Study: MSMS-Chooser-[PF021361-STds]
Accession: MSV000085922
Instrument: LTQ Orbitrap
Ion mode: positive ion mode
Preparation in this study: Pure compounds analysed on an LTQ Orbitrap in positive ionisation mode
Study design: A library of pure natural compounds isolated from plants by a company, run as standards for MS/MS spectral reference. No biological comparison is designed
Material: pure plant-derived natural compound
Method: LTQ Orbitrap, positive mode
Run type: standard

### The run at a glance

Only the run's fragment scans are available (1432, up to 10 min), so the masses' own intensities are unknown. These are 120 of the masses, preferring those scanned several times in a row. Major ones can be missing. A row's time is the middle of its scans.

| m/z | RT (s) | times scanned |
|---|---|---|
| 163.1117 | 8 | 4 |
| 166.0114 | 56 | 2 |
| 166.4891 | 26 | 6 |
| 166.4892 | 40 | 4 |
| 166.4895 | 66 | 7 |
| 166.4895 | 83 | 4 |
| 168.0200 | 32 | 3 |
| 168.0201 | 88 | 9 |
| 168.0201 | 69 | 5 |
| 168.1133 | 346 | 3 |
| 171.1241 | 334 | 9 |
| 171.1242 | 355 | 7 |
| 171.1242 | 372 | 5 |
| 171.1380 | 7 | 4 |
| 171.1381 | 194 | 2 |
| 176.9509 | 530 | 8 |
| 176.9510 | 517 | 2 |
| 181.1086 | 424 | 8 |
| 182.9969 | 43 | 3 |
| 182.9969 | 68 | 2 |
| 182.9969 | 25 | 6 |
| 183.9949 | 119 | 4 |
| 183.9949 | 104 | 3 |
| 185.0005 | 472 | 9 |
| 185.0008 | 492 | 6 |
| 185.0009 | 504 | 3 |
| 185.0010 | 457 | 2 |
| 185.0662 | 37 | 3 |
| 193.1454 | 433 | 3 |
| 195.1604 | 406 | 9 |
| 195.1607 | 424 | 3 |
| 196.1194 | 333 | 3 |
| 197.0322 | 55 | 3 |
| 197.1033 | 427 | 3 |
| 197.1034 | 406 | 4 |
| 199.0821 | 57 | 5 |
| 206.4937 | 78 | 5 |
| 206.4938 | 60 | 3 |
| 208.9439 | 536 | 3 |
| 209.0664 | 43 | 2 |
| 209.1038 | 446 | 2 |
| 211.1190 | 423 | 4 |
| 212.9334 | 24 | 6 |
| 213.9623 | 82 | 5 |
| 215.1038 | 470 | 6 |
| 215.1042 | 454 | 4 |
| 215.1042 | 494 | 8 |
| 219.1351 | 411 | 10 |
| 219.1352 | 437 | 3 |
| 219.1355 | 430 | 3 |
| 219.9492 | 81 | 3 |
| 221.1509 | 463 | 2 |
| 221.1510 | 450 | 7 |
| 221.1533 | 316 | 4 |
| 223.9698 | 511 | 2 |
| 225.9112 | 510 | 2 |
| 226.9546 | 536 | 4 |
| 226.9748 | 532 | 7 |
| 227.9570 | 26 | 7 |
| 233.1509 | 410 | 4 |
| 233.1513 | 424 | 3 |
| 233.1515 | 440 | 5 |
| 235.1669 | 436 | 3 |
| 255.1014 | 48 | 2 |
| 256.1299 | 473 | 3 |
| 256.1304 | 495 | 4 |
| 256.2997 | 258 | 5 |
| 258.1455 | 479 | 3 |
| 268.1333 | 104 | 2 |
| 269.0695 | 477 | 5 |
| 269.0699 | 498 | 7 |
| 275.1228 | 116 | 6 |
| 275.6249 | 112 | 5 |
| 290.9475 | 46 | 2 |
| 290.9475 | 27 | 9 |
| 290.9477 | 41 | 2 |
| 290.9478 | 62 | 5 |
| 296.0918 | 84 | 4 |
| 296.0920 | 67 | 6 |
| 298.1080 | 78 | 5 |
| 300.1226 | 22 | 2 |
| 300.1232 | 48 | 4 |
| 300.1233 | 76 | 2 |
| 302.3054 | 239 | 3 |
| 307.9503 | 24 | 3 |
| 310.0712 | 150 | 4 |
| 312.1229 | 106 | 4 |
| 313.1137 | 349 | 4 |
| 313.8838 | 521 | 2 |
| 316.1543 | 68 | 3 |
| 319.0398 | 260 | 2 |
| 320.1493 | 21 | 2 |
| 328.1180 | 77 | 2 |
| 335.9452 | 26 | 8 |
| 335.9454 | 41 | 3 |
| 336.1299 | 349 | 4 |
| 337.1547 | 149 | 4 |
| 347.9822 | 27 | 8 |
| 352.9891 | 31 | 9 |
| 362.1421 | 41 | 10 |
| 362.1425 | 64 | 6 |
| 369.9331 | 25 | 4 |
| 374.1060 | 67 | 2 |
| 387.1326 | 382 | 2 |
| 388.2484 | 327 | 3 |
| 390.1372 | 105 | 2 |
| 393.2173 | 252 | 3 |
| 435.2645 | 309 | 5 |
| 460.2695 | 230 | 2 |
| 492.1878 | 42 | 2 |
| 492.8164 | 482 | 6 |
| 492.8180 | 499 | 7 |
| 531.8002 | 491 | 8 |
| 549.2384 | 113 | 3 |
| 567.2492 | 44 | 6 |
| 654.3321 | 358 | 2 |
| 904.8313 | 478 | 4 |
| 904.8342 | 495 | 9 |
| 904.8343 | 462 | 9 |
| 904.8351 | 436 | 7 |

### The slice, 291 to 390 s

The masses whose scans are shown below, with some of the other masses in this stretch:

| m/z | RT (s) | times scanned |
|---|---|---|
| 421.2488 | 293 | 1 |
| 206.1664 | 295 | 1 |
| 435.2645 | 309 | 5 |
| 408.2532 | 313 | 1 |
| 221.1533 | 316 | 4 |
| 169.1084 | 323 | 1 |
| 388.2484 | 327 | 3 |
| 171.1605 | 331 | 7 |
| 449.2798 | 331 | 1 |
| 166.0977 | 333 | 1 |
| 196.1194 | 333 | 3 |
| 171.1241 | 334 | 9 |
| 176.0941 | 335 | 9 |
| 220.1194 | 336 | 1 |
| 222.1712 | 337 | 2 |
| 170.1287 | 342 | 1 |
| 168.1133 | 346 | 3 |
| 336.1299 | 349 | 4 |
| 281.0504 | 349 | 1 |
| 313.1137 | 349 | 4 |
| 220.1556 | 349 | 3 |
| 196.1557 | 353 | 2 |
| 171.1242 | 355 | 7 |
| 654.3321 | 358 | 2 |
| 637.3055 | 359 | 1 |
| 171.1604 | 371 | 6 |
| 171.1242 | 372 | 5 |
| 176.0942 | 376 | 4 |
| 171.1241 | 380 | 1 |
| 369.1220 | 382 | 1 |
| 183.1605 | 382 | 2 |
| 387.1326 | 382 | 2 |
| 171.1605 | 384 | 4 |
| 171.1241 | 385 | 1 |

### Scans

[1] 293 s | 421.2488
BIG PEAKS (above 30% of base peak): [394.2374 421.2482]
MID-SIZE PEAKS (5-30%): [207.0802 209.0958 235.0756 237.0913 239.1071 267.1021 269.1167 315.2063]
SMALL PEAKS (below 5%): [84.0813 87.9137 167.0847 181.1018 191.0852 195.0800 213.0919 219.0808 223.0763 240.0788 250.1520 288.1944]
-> Ion formula probably C26H33N2O3+.
Peak formulas, by exact mass: 421.2482: precursor; 394.2374: C25H32NO3+ (loss of HCN); 315.2063: C19H27N2O2+ (loss of C7H6O); 269.1167: C17H17O3+ (loss of C9H16N2); 267.1021: C17H15O3+ (loss of C9H18N2); 239.1071: C16H15O2+ (loss of C10H18N2O); 237.0913: C16H13O2+ (loss of C10H20N2O); 235.0756: C16H11O2+ (loss of C10H22N2O); 219.0808: C16H11O+; 209.0958: C15H13O+; 207.0802: C15H11O+

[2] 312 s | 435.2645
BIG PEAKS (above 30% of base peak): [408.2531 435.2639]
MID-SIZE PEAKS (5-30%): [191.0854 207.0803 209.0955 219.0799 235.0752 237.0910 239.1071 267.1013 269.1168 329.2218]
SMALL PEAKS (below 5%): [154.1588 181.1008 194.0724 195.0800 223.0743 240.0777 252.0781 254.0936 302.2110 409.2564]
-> Ion formula probably C27H35N2O3+.
Peak formulas, by exact mass: 435.2639: precursor; 408.2531: C26H34NO3+ (loss of HCN); 329.2218: C20H29N2O2+ (loss of C7H6O); 269.1168: C17H17O3+ (loss of C10H18N2); 267.1013: C17H15O3+ (loss of C10H20N2); 239.1071: C16H15O2+ (loss of C11H20N2O); 237.0910: C16H13O2+ (loss of C11H22N2O); 235.0752: C16H11O2+; 223.0743: C15H11O2+; 219.0799: C16H11O+; 209.0955: C15H13O+; 207.0803: C15H11O+; 191.0854: C15H11+

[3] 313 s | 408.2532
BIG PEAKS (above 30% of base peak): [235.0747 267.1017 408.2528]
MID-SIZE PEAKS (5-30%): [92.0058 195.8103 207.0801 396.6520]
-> Ranked ion formulas (unconfirmed): C26H34NO3+, score 0.53. The first would be C26H33NO3 as [M+H]+. Assuming C26H34NO3+: assigned product ions: 267.1017 C17H15O3+, 235.0747 C16H11O2+, 207.0801 C15H11O+.

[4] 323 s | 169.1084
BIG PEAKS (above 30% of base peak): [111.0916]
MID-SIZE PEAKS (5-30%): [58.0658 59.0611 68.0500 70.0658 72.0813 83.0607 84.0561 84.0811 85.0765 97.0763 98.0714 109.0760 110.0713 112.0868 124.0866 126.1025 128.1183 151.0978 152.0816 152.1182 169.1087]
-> Ion formula C7H13N4O+; adduct and structure open.
Peak formulas, by exact mass: 169.1087: precursor; 152.0816: C7H10N3O+ (loss of NH3); 151.0978: C7H11N4+ (loss of H2O); 126.1025: C6H12N3+ (loss of HNCO); 124.0866: C6H10N3+ (loss of CH3NO); 112.0868: C5H10N3+ (loss of C2H3NO); 111.0916: C6H11N2+ (loss of CH2N2O); 110.0713: C5H8N3+ (loss of C2H5NO); 109.0760: C6H9N2+ (loss of CH4N2O); 98.0714: C4H8N3+ (loss of C3H5NO); 97.0763: C5H9N2+ (loss of C2H4N2O); 85.0765: C4H9N2+ (loss of C3H4N2O); 84.0811: C5H10N+ (loss of C2H3N3O); 84.0561: C3H6N3+ (loss of C4H7NO); 83.0607: C4H7N2+ (loss of C3H6N2O); 72.0813: C4H10N+ (loss of C3H3N3O); 70.0658: C4H8N+ (loss of C3H5N3O); 68.0500: C4H6N+ (loss of C3H7N3O); 59.0611: C2H7N2+ (loss of C5H6N2O); 58.0658: C3H8N+ (loss of C4H5N3O)

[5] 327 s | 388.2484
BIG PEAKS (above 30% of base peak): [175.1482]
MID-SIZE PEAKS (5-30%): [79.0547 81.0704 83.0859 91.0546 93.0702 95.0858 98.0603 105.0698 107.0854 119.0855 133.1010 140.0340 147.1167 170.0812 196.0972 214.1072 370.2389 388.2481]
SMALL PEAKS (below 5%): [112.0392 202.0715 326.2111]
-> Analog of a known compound (CC=CC1C=CC2CC(C)CCC2C1(C)C(=O)c1c(O)c(CO)n(C)c1O); mass difference +14.0157, +CH2. Likely C23H33NO4, observed as [M+H]+. The scaffold is a hypothesis.
Peak formulas, by exact mass: 388.2481: precursor; 370.2389: C23H32NO3+ (loss of H2O); 214.1072: C10H16NO4+ (loss of C13H18); 196.0972: C10H14NO3+ (loss of C13H20O); 175.1482: C13H19+; 170.0812: C8H12NO3+; 147.1167: C11H15+; 140.0340: C6H6NO3+; 133.1010: C10H13+; 119.0855: C9H11+; 107.0854: C8H11+; 105.0698: C8H9+; 98.0603: C5H8NO+; 95.0858: C7H11+; 93.0702: C7H9+; 91.0546: C7H7+; 83.0859: C6H11+; 81.0704: C6H9+; 79.0547: C6H7+

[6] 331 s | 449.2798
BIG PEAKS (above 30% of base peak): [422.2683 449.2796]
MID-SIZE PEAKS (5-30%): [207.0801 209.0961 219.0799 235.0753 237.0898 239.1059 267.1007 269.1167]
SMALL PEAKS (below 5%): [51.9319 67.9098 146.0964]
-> Precursor loses HCN to 422.2683. Ranked ion formulas (unconfirmed): C28H37N2O3+, score 0.38.

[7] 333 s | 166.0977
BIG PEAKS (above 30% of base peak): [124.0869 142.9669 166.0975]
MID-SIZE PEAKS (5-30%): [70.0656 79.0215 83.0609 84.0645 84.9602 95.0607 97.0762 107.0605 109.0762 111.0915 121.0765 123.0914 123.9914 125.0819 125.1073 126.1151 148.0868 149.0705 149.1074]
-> Likely formula C8H11N3O ([M+H]+, ion C8H12N3O+).
Peak formulas, by exact mass: 166.0975: precursor; 149.0705: C8H9N2O+ (loss of NH3); 148.0868: C8H10N3+ (loss of H2O); 124.0869: C6H10N3+ (loss of C2H2O); 123.0914: C7H11N2+ (loss of HNCO); 121.0765: C7H9N2+ (loss of CH3NO); 111.0915: C6H11N2+ (loss of C2HNO); 109.0762: C6H9N2+ (loss of C2H3NO); 107.0605: C6H7N2+ (loss of C2H5NO); 97.0762: C5H9N2+ (loss of C3H3NO); 95.0607: C5H7N2+ (loss of C3H5NO); 83.0609: C4H7N2+ (loss of C4H5NO); 70.0656: C4H8N+ (loss of C4H4N2O)
Candidates for C8H11N3O [M+H]+, with the chance of each: CC(=O)Nc1cc(C)cc(N)n1 (in silico) 0.08; CC(=O)Nc1nc(N)ccc1C (in silico) 0.04; CC(=O)Nc1ccc(C)c(N)n1 (in silico) 0.04; none of these 0.84

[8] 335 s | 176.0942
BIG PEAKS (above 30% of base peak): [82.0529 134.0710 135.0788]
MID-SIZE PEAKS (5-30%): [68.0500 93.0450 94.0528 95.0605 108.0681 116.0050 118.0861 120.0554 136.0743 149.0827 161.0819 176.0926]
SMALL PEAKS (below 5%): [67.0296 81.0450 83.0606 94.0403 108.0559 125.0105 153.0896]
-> Ion formula C8H10N5+; adduct and structure open.
Peak formulas, by exact mass: 176.0926: precursor; 149.0827: C7H9N4+ (loss of HCN); 134.0710: C7H8N3+ (loss of CH2N2); 120.0554: C6H6N3+ (loss of C2H4N2); 95.0605: C5H7N2+ (loss of C3H3N3); 93.0450: C5H5N2+ (loss of C3H5N3); 83.0606: C4H7N2+ (loss of C4H3N3); 68.0500: C4H6N+ (loss of C4H4N4)

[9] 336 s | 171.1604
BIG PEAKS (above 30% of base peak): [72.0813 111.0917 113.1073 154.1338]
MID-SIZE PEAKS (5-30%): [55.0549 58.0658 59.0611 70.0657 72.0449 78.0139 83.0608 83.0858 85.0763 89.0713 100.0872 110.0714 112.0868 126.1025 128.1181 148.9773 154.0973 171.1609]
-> Likely formula C8H18N4 ([M+H]+, ion C8H19N4+).
Peak formulas, by exact mass: 171.1609: precursor; 154.1338: C8H16N3+ (loss of NH3); 128.1181: C6H14N3+ (loss of C2H5N); 126.1025: C6H12N3+ (loss of C2H7N); 113.1073: C6H13N2+ (loss of C2H6N2); 112.0868: C5H10N3+ (loss of C3H9N); 111.0917: C6H11N2+ (loss of C2H8N2); 100.0872: C4H10N3+ (loss of C4H9N); 85.0763: C4H9N2+ (loss of C4H10N2); 83.0858: C6H11+ (loss of C2H8N4); 83.0608: C4H7N2+ (loss of C4H12N2); 72.0813: C4H10N+ (loss of C4H9N3); 70.0657: C4H8N+ (loss of C4H11N3); 59.0611: C2H7N2+ (loss of C6H12N2); 58.0658: C3H8N+ (loss of C5H11N3); 55.0549: C4H7+ (loss of C4H12N4)

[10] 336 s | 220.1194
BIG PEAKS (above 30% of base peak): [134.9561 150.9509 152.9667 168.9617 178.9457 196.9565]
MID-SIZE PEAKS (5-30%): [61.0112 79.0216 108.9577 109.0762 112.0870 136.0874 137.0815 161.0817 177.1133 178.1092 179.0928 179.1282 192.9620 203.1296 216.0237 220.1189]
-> Ion formula probably C10H14N5O+. The call may need more than this one scan. Some main peaks are unassigned, so the spectrum may be mixed.

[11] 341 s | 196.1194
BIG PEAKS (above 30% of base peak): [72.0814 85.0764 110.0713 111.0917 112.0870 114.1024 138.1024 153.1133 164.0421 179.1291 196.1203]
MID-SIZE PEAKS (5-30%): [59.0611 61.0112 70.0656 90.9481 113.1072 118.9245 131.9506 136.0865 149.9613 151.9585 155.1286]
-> Precursor loses HNCO to 153.1133. Fragments with one fitting formula: 113.1072 C6H13N2+, 85.0764 C4H9N2+, 72.0814 C4H10N+, 59.0611 C2H7N2+.

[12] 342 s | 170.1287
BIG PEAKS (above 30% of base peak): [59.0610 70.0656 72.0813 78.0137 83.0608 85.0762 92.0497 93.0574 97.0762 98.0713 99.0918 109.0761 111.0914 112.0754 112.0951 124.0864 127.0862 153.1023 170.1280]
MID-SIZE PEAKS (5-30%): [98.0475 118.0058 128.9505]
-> Ion formula probably C8H16N3O+.
Peak formulas, by exact mass: 170.1280: precursor; 153.1023: C8H13N2O+ (loss of NH3); 127.0862: C6H11N2O+ (loss of C2H5N); 124.0864: C6H10N3+ (loss of C2H6O); 112.0754: C6H10NO+ (loss of C2H6N2); 111.0914: C6H11N2+ (loss of C2H5NO); 109.0761: C6H9N2+ (loss of C2H7NO); 99.0918: C5H11N2+ (loss of C3H5NO); 98.0713: C4H8N3+ (loss of C4H8O); 97.0762: C5H9N2+ (loss of C3H7NO); 92.0497: C6H6N+; 85.0762: C4H9N2+ (loss of C4H7NO); 83.0608: C4H7N2+ (loss of C4H9NO); 72.0813: C4H10N+ (loss of C4H6N2O); 70.0656: C4H8N+ (loss of C4H8N2O); 59.0610: C2H7N2+ (loss of C6H9NO)
Candidates for C8H15N3O [M+H]+, with the chance of each: N-[(1-methylpiperidin-4-ylidene)amino]acetamide, CC(=O)NN=C1CCN(C)CC1 0.08; CC1CC(=O)N2C(C)NCC2N1 0.06; CN1CCCN2CC(O)CN=C12 (in silico) 0.04; none of these 0.82

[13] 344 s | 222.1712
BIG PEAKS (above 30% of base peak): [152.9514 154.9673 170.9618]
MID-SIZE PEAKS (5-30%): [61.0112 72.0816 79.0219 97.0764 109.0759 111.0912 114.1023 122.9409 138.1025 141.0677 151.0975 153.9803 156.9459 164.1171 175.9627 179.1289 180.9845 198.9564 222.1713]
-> Likely formula C11H19N5 ([M+H]+, ion C11H20N5+). Some main peaks are unassigned, so the spectrum may be mixed.

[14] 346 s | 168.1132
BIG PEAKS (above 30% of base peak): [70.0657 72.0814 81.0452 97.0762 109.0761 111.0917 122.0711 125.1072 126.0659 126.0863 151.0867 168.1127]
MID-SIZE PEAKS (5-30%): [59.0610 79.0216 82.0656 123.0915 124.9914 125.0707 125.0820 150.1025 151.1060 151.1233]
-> Ion formula C8H14N3O+; adduct and structure open.
Peak formulas, by exact mass: 168.1127: precursor; 151.0867: C8H11N2O+ (loss of NH3); 150.1025: C8H12N3+ (loss of H2O); 126.0659: C5H8N3O+ (loss of C3H6); 125.1072: C7H13N2+ (loss of HNCO); 125.0707: C6H9N2O+ (loss of C2H5N); 123.0915: C7H11N2+ (loss of CH3NO); 122.0711: C6H8N3+ (loss of C2H6O); 111.0917: C6H11N2+ (loss of C2H3NO); 109.0761: C6H9N2+ (loss of C2H5NO); 97.0762: C5H9N2+ (loss of C3H5NO); 82.0656: C5H8N+ (loss of C3H6N2O); 81.0452: C4H5N2+ (loss of C4H9NO); 72.0814: C4H10N+ (loss of C4H4N2O); 70.0657: C4H8N+ (loss of C4H6N2O); 59.0610: C2H7N2+ (loss of C6H7NO)

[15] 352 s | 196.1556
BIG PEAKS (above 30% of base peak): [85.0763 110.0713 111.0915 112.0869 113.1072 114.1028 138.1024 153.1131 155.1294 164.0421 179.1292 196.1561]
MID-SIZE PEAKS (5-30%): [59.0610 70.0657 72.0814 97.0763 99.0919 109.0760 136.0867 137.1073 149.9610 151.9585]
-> Ion formula C9H18N5+; adduct and structure open.
Peak formulas, by exact mass: 196.1561: precursor; 179.1292: C9H15N4+ (loss of NH3); 155.1294: C7H15N4+ (loss of C2H3N); 153.1131: C7H13N4+ (loss of C2H5N); 138.1024: C7H12N3+ (loss of C2H6N2); 137.1073: C8H13N2+ (loss of CH5N3); 136.0867: C7H10N3+ (loss of C2H8N2); 114.1028: C5H12N3+ (loss of C4H6N2); 113.1072: C6H13N2+ (loss of C3H5N3); 112.0869: C5H10N3+ (loss of C4H8N2); 111.0915: C6H11N2+ (loss of C3H7N3); 110.0713: C5H8N3+ (loss of C4H10N2); 109.0760: C6H9N2+ (loss of C3H9N3); 99.0919: C5H11N2+ (loss of C4H7N3); 97.0763: C5H9N2+ (loss of C4H9N3); 85.0763: C4H9N2+ (loss of C5H9N3); 72.0814: C4H10N+ (loss of C5H8N4); 70.0657: C4H8N+ (loss of C5H10N4); 59.0610: C2H7N2+ (loss of C7H11N3)

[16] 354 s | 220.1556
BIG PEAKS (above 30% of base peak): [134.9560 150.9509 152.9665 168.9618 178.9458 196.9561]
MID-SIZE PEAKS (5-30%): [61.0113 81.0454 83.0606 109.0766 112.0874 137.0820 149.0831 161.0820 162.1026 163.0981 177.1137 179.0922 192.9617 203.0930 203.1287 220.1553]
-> Precursor loses C3H9N to 161.0820. Fragments with one fitting formula: 109.0766 C6H9N2+, 83.0606 C4H7N2+, 81.0454 C4H5N2+.

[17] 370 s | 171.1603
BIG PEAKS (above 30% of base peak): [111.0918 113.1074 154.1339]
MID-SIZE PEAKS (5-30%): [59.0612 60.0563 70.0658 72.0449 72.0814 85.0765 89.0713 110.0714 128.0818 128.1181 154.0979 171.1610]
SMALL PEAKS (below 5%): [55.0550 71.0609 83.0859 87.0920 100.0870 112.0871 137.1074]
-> Likely formula C8H18N4 ([M+H]+, ion C8H19N4+).
Peak formulas, by exact mass: 171.1610: precursor; 154.1339: C8H16N3+ (loss of NH3); 128.1181: C6H14N3+ (loss of C2H5N); 113.1074: C6H13N2+ (loss of C2H6N2); 112.0871: C5H10N3+ (loss of C3H9N); 111.0918: C6H11N2+ (loss of C2H8N2); 100.0870: C4H10N3+ (loss of C4H9N); 87.0920: C4H11N2+ (loss of C4H8N2); 85.0765: C4H9N2+ (loss of C4H10N2); 83.0859: C6H11+ (loss of C2H8N4); 72.0814: C4H10N+ (loss of C4H9N3); 71.0609: C3H7N2+ (loss of C5H12N2); 70.0658: C4H8N+ (loss of C4H11N3); 59.0612: C2H7N2+ (loss of C6H12N2); 55.0550: C4H7+ (loss of C4H12N4)

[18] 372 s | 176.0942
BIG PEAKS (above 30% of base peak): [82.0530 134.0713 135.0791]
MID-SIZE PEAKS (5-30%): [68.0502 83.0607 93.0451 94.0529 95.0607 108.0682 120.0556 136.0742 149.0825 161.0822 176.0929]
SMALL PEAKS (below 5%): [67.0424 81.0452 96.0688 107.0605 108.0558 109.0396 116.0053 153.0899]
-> Ion formula C8H10N5+; adduct and structure open.
Peak formulas, by exact mass: 176.0929: precursor; 149.0825: C7H9N4+ (loss of HCN); 134.0713: C7H8N3+ (loss of CH2N2); 120.0556: C6H6N3+ (loss of C2H4N2); 95.0607: C5H7N2+ (loss of C3H3N3); 93.0451: C5H5N2+ (loss of C3H5N3); 83.0607: C4H7N2+ (loss of C4H3N3); 68.0502: C4H6N+ (loss of C4H4N4)

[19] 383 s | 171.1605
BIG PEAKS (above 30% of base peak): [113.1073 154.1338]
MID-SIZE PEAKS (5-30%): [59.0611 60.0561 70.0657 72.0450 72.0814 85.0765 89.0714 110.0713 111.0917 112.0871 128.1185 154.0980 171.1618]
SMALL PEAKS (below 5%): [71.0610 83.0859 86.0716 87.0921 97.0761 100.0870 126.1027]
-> Likely formula C8H18N4 ([M+H]+, ion C8H19N4+).
Peak formulas, by exact mass: 171.1618: precursor; 154.1338: C8H16N3+ (loss of NH3); 128.1185: C6H14N3+ (loss of C2H5N); 113.1073: C6H13N2+ (loss of C2H6N2); 112.0871: C5H10N3+ (loss of C3H9N); 111.0917: C6H11N2+ (loss of C2H8N2); 97.0761: C5H9N2+ (loss of C3H10N2); 87.0921: C4H11N2+ (loss of C4H8N2); 86.0716: C3H8N3+ (loss of C5H11N); 85.0765: C4H9N2+ (loss of C4H10N2); 72.0814: C4H10N+ (loss of C4H9N3); 71.0610: C3H7N2+ (loss of C5H12N2); 70.0657: C4H8N+ (loss of C4H11N3); 59.0611: C2H7N2+ (loss of C6H12N2)

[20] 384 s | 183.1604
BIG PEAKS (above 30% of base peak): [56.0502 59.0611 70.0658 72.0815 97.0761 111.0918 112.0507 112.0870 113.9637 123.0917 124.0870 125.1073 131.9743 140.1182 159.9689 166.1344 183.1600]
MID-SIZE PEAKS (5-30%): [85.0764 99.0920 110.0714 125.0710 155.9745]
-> Likely formula C9H18N4 ([M+H]+, ion C9H19N4+). This scan alone may not settle the call.
Peak formulas, by exact mass: 183.1600: precursor; 166.1344: C9H16N3+ (loss of NH3); 140.1182: C7H14N3+ (loss of C2H5N); 125.1073: C7H13N2+ (loss of C2H6N2); 124.0870: C6H10N3+ (loss of C3H9N); 123.0917: C7H11N2+ (loss of C2H8N2); 112.0870: C5H10N3+ (loss of C4H9N); 111.0918: C6H11N2+ (loss of C3H8N2); 110.0714: C5H8N3+ (loss of C4H11N); 99.0920: C5H11N2+ (loss of C4H8N2); 97.0761: C5H9N2+ (loss of C4H10N2); 85.0764: C4H9N2+ (loss of C5H10N2); 72.0815: C4H10N+ (loss of C5H9N3); 70.0658: C4H8N+ (loss of C5H11N3); 59.0611: C2H7N2+ (loss of C7H12N2); 56.0502: C3H6N+ (loss of C6H13N3)
Candidates for C9H18N4 [M+H]+, with the chance of each: 2,6,10,13-tetrazatricyclo[7.3.1.05,13]tridecane, C1CC2NCCC3NCCC(N1)N32 0.07; CN=NC1=CN(CCCN)CCC1 0.03; none of these 0.90

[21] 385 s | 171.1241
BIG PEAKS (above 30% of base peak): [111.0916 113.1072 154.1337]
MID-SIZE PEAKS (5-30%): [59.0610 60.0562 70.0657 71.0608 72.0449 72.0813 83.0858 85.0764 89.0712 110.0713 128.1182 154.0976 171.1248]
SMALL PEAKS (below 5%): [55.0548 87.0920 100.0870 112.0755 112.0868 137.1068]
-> Likely formula C7H14N4O ([M+H]+, ion C7H15N4O+).
Peak formulas, by exact mass: 171.1248: precursor; 154.0976: C7H12N3O+ (loss of NH3); 128.1182: C6H14N3+ (loss of HNCO); 113.1072: C6H13N2+ (loss of CH2N2O); 112.0868: C5H10N3+ (loss of C2H5NO); 112.0755: C6H10NO+ (loss of CH5N3); 111.0916: C6H11N2+ (loss of CH4N2O); 110.0713: C5H8N3+ (loss of C2H7NO); 100.0870: C4H10N3+ (loss of C3H5NO); 89.0712: C3H9N2O+ (loss of C4H6N2); 87.0920: C4H11N2+ (loss of C3H4N2O); 85.0764: C4H9N2+ (loss of C3H6N2O); 72.0813: C4H10N+ (loss of C3H5N3O); 72.0449: C3H6NO+ (loss of C4H9N3); 71.0608: C3H7N2+ (loss of C4H8N2O); 70.0657: C4H8N+ (loss of C3H7N3O); 59.0610: C2H7N2+ (loss of C5H8N2O); 55.0548: C4H7+ (loss of C3H8N4O)

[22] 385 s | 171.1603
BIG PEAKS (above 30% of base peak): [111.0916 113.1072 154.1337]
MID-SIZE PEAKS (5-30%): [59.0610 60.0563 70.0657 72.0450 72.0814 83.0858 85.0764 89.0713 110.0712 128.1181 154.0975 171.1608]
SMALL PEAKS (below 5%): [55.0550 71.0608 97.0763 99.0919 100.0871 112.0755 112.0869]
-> Likely formula C8H18N4 ([M+H]+, ion C8H19N4+).
Peak formulas, by exact mass: 171.1608: precursor; 154.1337: C8H16N3+ (loss of NH3); 128.1181: C6H14N3+ (loss of C2H5N); 113.1072: C6H13N2+ (loss of C2H6N2); 111.0916: C6H11N2+ (loss of C2H8N2); 100.0871: C4H10N3+ (loss of C4H9N); 99.0919: C5H11N2+ (loss of C3H8N2); 97.0763: C5H9N2+ (loss of C3H10N2); 85.0764: C4H9N2+ (loss of C4H10N2); 83.0858: C6H11+ (loss of C2H8N4); 72.0814: C4H10N+ (loss of C4H9N3); 70.0657: C4H8N+ (loss of C4H11N3); 59.0610: C2H7N2+ (loss of C6H12N2); 55.0550: C4H7+ (loss of C4H12N4)

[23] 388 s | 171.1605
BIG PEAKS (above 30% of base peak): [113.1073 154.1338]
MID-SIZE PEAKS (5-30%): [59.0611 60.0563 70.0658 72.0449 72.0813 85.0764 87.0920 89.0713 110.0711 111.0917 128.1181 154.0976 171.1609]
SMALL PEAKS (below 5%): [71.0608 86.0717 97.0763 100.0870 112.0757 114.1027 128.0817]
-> Likely formula C8H18N4 ([M+H]+, ion C8H19N4+).
Peak formulas, by exact mass: 171.1609: precursor; 154.1338: C8H16N3+ (loss of NH3); 128.1181: C6H14N3+ (loss of C2H5N); 113.1073: C6H13N2+ (loss of C2H6N2); 111.0917: C6H11N2+ (loss of C2H8N2); 100.0870: C4H10N3+ (loss of C4H9N); 87.0920: C4H11N2+ (loss of C4H8N2); 85.0764: C4H9N2+ (loss of C4H10N2); 72.0813: C4H10N+ (loss of C4H9N3); 70.0658: C4H8N+ (loss of C4H11N3); 59.0611: C2H7N2+ (loss of C6H12N2)

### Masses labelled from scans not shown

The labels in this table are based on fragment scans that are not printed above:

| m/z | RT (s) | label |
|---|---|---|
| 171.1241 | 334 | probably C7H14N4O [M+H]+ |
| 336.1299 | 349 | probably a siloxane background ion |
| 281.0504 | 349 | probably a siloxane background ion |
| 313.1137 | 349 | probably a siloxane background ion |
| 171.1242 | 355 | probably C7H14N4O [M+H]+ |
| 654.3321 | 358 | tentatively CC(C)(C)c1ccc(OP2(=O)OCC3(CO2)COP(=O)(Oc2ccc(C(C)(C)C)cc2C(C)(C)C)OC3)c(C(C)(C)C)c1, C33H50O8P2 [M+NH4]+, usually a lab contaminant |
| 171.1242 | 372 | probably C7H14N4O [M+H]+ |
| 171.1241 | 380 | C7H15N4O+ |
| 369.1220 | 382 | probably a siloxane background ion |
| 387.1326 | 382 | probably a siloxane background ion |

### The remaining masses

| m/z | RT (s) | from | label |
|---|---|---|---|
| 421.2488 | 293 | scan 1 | tentatively C26H33N2O3+ |
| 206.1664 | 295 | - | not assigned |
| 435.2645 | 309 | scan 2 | tentatively C27H35N2O3+ |
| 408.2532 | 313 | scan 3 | not assigned |
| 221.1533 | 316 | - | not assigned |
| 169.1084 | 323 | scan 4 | C7H13N4O+ |
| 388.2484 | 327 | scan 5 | probably C23H33NO4 [M+H]+ |
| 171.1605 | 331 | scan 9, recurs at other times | probably C8H18N4 [M+H]+ (perhaps background, or a peak's tail) |
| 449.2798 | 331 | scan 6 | not assigned |
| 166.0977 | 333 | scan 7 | probably C8H11N3O [M+H]+ |
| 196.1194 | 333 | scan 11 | not assigned |
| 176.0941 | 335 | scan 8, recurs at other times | C8H10N5+ (perhaps background, or a peak's tail) |
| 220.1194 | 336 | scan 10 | tentatively C10H14N5O+ (the spectrum may be mixed) |
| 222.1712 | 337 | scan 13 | probably C11H19N5 [M+H]+ (the spectrum may be mixed) |
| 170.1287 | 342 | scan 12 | tentatively C8H16N3O+ |
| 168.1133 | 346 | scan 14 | C8H14N3O+ |
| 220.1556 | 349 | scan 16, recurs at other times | not assigned (perhaps background, or a peak's tail) |
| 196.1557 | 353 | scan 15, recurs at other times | C9H18N5+ (perhaps background, or a peak's tail) |
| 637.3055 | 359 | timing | probably [M+H]+ of the molecule that gives 654.3321 (C33H50O8P2), usually a lab contaminant |
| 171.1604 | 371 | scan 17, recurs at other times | probably C8H18N4 [M+H]+ (perhaps background, or a peak's tail) |
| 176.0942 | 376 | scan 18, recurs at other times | C8H10N5+ (perhaps background, or a peak's tail) |
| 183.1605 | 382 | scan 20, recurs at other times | probably C9H18N4 [M+H]+ (perhaps background, or a peak's tail) |
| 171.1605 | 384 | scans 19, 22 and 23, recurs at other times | probably C8H18N4 [M+H]+ (perhaps background, or a peak's tail) |
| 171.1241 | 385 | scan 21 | probably C7H14N4O [M+H]+ |

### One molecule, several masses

- At 358 s, 2 masses probably come from one molecule, tentatively CC(C)(C)c1ccc(OP2(=O)OCC3(CO2)COP(=O)(Oc2ccc(C(C)(C)C)cc2C(C)(C)C)OC3)c(C(C)(C)C)c1 (C33H50O8P2), usually a lab contaminant: 654.3321 [M+NH4]+ and 637.3055 [M+H]+.